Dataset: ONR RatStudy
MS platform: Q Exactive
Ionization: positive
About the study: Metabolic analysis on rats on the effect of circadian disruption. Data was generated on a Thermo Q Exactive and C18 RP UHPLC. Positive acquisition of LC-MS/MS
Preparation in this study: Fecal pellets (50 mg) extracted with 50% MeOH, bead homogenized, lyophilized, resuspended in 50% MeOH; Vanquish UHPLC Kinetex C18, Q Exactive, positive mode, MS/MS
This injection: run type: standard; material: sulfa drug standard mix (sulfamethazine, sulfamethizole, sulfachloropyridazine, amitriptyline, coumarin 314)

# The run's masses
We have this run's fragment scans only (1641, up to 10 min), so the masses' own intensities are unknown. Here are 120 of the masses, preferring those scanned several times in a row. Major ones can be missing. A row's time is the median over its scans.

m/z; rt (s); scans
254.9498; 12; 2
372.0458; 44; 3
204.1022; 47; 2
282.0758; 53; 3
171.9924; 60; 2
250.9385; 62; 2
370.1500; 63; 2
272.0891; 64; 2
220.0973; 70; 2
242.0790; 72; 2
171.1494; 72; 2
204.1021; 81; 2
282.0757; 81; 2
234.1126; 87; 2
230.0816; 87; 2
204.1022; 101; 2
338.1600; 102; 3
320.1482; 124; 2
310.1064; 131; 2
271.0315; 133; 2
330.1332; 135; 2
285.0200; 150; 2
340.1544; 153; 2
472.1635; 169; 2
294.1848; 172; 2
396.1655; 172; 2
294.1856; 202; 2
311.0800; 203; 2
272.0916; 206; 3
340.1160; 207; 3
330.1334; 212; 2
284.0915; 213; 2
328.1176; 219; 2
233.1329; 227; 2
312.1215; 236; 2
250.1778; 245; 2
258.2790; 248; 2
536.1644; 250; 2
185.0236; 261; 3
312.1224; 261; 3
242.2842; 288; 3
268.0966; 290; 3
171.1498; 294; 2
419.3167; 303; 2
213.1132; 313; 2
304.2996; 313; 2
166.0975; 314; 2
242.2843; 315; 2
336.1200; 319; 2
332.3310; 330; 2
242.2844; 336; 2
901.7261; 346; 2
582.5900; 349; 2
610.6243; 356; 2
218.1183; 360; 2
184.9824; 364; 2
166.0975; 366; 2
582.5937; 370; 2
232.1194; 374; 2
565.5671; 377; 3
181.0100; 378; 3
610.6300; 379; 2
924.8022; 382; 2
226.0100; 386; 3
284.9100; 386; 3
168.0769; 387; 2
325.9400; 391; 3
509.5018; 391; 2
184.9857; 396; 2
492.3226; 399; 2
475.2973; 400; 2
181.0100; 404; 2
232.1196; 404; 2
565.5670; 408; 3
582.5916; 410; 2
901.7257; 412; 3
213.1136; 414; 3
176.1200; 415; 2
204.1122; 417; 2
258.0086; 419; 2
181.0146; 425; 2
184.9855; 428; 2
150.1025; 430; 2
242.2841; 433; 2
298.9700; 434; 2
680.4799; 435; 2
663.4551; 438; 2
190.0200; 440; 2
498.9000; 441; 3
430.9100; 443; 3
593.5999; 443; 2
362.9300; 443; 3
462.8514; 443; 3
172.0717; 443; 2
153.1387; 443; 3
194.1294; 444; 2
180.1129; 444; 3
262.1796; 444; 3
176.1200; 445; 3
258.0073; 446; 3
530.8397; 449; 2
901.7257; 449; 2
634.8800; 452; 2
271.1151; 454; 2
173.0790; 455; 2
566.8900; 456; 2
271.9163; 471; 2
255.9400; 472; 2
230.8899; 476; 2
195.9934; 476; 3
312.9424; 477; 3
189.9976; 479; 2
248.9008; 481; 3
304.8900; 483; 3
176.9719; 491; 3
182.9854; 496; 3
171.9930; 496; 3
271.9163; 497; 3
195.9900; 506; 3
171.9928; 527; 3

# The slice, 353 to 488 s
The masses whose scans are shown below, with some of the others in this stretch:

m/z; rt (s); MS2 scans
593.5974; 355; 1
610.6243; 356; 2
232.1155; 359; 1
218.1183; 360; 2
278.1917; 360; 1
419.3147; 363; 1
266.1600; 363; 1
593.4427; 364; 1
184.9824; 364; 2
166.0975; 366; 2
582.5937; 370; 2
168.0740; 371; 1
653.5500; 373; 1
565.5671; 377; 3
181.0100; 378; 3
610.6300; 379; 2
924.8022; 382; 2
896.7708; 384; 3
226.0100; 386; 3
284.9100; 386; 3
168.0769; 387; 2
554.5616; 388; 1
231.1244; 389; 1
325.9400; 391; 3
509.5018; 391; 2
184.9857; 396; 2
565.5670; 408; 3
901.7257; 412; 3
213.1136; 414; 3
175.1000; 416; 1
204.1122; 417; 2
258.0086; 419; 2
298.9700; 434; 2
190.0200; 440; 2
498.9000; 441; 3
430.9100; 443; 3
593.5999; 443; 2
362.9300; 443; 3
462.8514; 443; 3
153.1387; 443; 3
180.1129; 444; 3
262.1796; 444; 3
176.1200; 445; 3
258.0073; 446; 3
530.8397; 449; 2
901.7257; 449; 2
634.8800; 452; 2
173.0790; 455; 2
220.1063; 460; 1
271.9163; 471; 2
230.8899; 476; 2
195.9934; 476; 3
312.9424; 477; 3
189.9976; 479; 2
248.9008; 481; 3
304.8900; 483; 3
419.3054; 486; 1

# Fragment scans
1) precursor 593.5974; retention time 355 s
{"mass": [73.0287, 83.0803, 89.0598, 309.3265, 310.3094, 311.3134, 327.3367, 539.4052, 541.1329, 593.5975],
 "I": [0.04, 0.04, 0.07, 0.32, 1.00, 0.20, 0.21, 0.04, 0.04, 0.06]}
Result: Likely CCCCCCCCCCCCCCCCCC(=O)NCCNC(=O)CCCCCCCCCCCCCCCCC or a close isomer (C38H76N2O2, [M+H]+). (p = 0.75). Likely class: Fatty Acyls.
Peak formulas, by exact mass:
- 73.0287: C3H5O2+
- 309.3265: C20H41N2+
- 310.3094: C20H40NO+
- 327.3367: C20H43N2O+
- 593.5975: C38H77N2O2+ (precursor)

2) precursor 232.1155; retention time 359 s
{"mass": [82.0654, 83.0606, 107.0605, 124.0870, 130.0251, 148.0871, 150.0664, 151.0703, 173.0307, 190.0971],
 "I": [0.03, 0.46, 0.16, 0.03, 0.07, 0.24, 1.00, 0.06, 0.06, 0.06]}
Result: By mass alone: 107.0605 C6H7N2+, 83.0606 C4H7N2+. No confident formula. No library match.

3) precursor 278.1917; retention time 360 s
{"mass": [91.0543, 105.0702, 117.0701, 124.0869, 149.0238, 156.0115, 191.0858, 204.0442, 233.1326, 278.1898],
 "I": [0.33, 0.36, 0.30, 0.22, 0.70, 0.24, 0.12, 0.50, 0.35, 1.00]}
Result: The ion is C20H24N+.

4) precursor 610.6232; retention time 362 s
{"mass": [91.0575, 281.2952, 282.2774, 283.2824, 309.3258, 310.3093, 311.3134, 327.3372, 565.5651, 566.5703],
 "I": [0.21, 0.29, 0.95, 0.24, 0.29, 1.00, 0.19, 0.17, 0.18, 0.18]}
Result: Appears at about the same time as scan 1, and together they fit one molecule, C38H76N2O2, as [M+H]+ there and [M+NH4]+ here. Without that clue: Losses from the precursor: C2H7N to 565.5651. Formula candidates: C38H80N3O2+, score 0.09. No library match.

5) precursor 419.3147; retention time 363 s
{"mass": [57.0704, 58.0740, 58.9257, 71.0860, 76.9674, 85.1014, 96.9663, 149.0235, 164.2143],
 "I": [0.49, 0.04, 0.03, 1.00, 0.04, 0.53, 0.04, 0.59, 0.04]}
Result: C26H43O4+; most likely C26H42O4 as [M+H]+. No structure assigned. (p = 0.97). Likely class: Benzene and substituted derivatives.
Peak formulas, by exact mass:
- 57.0704: C4H9+
- 71.0860: C5H11+
- 85.1014: C6H13+
- 149.0235: C8H5O3+

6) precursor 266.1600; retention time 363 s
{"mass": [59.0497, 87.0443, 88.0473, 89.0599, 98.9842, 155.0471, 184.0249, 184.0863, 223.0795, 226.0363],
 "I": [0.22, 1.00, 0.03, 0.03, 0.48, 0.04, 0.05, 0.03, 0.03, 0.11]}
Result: C11H24NO6+; most likely C11H20O6 as [M+NH4]+. No structure assigned. (p = 0.81).
Peak formulas, by exact mass:
- 59.0497: C3H7O+
- 87.0443: C4H7O2+

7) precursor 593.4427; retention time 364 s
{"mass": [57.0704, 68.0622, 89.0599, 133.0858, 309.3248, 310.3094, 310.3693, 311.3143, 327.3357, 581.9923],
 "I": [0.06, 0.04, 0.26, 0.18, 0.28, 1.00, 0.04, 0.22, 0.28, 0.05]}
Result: By mass alone: 89.0599 C4H9O2+, 57.0704 C4H9+. Commonly read as 89.0599 (polyethylene glycol unit), though other structures fit. No confident formula. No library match.

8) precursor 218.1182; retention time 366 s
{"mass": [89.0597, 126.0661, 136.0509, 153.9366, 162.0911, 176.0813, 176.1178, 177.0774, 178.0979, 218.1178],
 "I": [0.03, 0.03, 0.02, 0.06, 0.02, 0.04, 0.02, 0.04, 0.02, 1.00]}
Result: Ion formula probably C13H16NO2+.

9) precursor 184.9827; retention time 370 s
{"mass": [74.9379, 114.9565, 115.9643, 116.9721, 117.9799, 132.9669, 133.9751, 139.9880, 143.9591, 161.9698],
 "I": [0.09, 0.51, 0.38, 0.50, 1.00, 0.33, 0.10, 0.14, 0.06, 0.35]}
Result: Reads as inorganic or metal-containing ion. (p = 0.80)

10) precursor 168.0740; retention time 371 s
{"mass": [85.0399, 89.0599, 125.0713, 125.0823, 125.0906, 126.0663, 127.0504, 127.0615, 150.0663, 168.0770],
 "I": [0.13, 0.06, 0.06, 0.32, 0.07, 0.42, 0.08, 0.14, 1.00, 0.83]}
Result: By mass alone: 89.0599 C4H9O2+, 85.0399 C3H5N2O+. No confident formula. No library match.

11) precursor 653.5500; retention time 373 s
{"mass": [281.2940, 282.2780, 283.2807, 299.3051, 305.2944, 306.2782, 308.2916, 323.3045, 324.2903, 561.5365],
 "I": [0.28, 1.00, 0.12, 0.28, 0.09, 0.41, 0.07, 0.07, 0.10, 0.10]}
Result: C38H73N2O6+; most likely C38H72N2O6 as [M+H]+. No structure assigned. (p = 0.75).
Peak formulas, by exact mass:
- 281.2940: C18H37N2+
- 282.2780: C18H36NO+
- 299.3051: C18H39N2O+
- 305.2944: C20H37N2+
- 306.2782: C20H36NO+
- 323.3045: C20H39N2O+
- 324.2903: C20H38NO2+
- 561.5365: C36H69N2O2+ loss of C2H4O4

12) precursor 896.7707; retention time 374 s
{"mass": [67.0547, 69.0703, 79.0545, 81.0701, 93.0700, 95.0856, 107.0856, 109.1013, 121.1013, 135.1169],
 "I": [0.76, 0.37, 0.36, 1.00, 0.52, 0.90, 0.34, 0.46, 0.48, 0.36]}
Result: triacylglycerol; TG 54:6; C57H98O6; [M+NH4]+.
Peak formulas, by exact mass:
- 67.0547: C5H7+
- 69.0703: C5H9+
- 79.0545: C6H7+
- 81.0701: C6H9+
- 93.0700: C7H9+
- 95.0856: C7H11+
- 107.0856: C8H11+
- 109.1013: C8H13+
- 121.1013: C9H13+
- 135.1169: C10H15+

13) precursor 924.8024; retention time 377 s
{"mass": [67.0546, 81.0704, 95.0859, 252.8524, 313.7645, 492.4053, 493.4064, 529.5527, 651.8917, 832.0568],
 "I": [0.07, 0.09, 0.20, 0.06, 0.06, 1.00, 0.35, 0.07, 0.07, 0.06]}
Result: Ion formula probably C59H106NO6+. (p = 0.85).
Peak formulas, by exact mass:
- 67.0546: C5H7+
- 81.0704: C6H9+
- 95.0859: C7H11+
- 492.4053: C30H54NO4+

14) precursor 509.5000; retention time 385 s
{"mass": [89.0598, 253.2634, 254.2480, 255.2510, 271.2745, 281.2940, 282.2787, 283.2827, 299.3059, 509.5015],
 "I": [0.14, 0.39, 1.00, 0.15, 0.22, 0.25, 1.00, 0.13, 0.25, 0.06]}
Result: Tentatively N-[2-(tetradecanoylamino)ethyl]hexadecanamide, CCCCCCCCCCCCCCCC(=O)NCCNC(=O)CCCCCCCCCCCCC or a related isomer (C32H64N2O2, [M+H]+). (p = 0.52).
Peak formulas, by exact mass:
- 253.2634: C16H33N2+
- 254.2480: C16H32NO+
- 271.2745: C16H35N2O+
- 281.2940: C18H37N2+
- 282.2787: C18H36NO+
- 299.3059: C18H39N2O+
- 509.5015: C32H65N2O2+ (precursor)
Ranked candidates for C32H64N2O2 [M+H]+:
- 0.42 N-[2-(tetradecanoylamino)ethyl]hexadecanamide, CCCCCCCCCCCCCCCC(=O)NCCNC(=O)CCCCCCCCCCCCC
- 0.58 none of these

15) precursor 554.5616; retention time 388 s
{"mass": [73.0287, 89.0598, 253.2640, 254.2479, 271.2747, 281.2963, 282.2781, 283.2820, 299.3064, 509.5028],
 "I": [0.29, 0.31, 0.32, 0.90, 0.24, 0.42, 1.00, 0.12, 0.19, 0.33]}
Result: The ion is C34H72N3O2+. Another ion of the same compound would help confirm this. (p = 0.91).
Peak formulas, by exact mass:
- 73.0287: C3H5O2+
- 253.2640: C16H33N2+
- 254.2479: C16H32NO+
- 271.2747: C16H35N2O+
- 281.2963: C18H37N2+
- 282.2781: C18H36NO+
- 299.3064: C18H39N2O+
- 509.5028: C32H65N2O2+ loss of C2H7N

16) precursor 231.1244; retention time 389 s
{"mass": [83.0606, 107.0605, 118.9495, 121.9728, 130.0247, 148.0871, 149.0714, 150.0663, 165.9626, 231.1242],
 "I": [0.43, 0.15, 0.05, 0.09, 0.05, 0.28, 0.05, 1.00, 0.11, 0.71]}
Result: The ion is C12H15N4O+. Another ion of the same compound would help confirm this. (p = 0.96).
Peak formulas, by exact mass:
- 83.0606: C4H7N2+
- 107.0605: C6H7N2+
- 148.0871: C8H10N3+ loss of C4H5NO
- 149.0714: C8H9N2O+ loss of C4H6N2
- 150.0663: C7H8N3O+ loss of C5H7N
- 231.1242: C12H15N4O+ (precursor)

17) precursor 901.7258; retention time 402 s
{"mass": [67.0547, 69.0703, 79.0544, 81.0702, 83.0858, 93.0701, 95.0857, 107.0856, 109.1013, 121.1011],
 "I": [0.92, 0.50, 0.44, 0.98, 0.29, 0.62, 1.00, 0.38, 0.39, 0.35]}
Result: Ion formula probably C57H98NaO6+.
Peak formulas, by exact mass:
- 67.0547: C5H7+
- 69.0703: C5H9+
- 79.0544: C6H7+
- 81.0702: C6H9+
- 83.0858: C6H11+
- 93.0701: C7H9+
- 95.0857: C7H11+
- 107.0856: C8H11+
- 109.1013: C8H13+
- 121.1011: C9H13+

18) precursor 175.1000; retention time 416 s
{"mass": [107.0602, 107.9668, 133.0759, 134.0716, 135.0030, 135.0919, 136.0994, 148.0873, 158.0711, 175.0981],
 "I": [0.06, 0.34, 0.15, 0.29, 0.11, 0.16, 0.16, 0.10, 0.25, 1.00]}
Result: Ion formula probably C9H11N4+. (p = 0.88).
Peak formulas, by exact mass:
- 107.0602: C6H7N2+ loss of C3H4N2
- 133.0759: C8H9N2+ loss of CH2N2
- 134.0716: C7H8N3+ loss of C2H3N
- 135.0919: C8H11N2+ loss of CN2
- 148.0873: C8H10N3+ loss of HCN
- 158.0711: C9H8N3+ loss of NH3
- 175.0981: C9H11N4+ (precursor)

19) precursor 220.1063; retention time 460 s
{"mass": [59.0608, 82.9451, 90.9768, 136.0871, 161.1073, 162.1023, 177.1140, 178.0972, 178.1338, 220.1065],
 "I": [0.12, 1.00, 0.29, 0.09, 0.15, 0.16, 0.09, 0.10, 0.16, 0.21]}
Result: By mass alone: 161.1073 C10H13N2+, 59.0608 C2H7N2+. No confident formula. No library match.

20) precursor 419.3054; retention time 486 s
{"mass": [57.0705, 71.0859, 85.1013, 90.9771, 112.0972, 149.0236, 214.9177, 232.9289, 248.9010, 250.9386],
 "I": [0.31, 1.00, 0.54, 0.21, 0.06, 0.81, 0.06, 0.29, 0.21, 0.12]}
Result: By mass alone: 85.1013 C6H13+, 71.0859 C5H11+, 57.0705 C4H9+. No confident formula. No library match.

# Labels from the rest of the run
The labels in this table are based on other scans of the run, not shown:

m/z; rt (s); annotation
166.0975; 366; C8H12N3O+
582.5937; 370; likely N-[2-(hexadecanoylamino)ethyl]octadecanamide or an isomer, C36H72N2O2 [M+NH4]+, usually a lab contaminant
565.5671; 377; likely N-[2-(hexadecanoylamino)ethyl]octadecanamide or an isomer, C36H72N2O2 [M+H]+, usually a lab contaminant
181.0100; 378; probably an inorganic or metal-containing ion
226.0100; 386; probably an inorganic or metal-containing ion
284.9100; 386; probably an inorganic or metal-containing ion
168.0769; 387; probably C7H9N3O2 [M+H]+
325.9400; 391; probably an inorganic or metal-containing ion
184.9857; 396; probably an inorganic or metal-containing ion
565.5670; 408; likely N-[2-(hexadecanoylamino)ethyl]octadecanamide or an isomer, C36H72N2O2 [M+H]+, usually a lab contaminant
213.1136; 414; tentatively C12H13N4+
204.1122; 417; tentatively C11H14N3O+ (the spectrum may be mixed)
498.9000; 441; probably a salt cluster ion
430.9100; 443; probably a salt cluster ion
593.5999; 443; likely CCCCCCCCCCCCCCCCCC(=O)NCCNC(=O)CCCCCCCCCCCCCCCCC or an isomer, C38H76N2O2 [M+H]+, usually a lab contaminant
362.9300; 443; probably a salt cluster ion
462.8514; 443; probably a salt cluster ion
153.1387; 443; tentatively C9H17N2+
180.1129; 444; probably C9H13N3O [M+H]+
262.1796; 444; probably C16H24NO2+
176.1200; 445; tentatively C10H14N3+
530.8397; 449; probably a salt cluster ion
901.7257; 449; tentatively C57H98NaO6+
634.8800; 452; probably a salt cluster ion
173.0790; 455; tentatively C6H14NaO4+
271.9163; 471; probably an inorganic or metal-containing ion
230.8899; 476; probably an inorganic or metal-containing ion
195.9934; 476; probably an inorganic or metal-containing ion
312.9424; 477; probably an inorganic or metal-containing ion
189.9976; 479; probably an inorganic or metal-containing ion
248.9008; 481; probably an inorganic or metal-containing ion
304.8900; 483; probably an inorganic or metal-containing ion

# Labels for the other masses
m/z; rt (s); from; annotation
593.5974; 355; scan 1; likely CCCCCCCCCCCCCCCCCC(=O)NCCNC(=O)CCCCCCCCCCCCCCCCC or an isomer, C38H76N2O2 [M+H]+, usually a lab contaminant
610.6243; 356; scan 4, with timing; probably [M+NH4]+ of the molecule that gives 593.5974 (C38H76N2O2), usually a lab contaminant
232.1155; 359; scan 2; no label
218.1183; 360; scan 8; tentatively C13H16NO2+
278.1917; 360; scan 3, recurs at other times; probably C20H24N+ (perhaps background, or a peak's tail)
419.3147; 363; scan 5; probably C26H42O4 [M+H]+
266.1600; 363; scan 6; probably C11H20O6 [M+NH4]+
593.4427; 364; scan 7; no label
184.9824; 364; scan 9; probably an inorganic or metal-containing ion
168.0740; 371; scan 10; no label
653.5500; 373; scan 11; probably C38H72N2O6 [M+H]+
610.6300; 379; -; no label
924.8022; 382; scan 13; tentatively C59H106NO6+
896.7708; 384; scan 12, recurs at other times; TG 54:6, C57H98O6 [M+NH4]+ (perhaps background, or a peak's tail)
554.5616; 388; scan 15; probably C34H72N3O2+
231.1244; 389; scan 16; probably C12H15N4O+
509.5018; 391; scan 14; tentatively N-[2-(tetradecanoylamino)ethyl]hexadecanamide or an isomer, C32H64N2O2 [M+H]+, usually a lab contaminant
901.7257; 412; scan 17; tentatively C57H98NaO6+
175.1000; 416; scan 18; tentatively C9H11N4+
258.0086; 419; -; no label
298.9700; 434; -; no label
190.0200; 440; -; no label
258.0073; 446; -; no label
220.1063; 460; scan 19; no label
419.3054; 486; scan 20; no label

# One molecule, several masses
- At 355 s, 2 masses probably come from one molecule, likely CCCCCCCCCCCCCCCCCC(=O)NCCNC(=O)CCCCCCCCCCCCCCCCC or an isomer (C38H76N2O2), usually a lab contaminant: 593.5974 [M+H]+ and 610.6243 [M+NH4]+.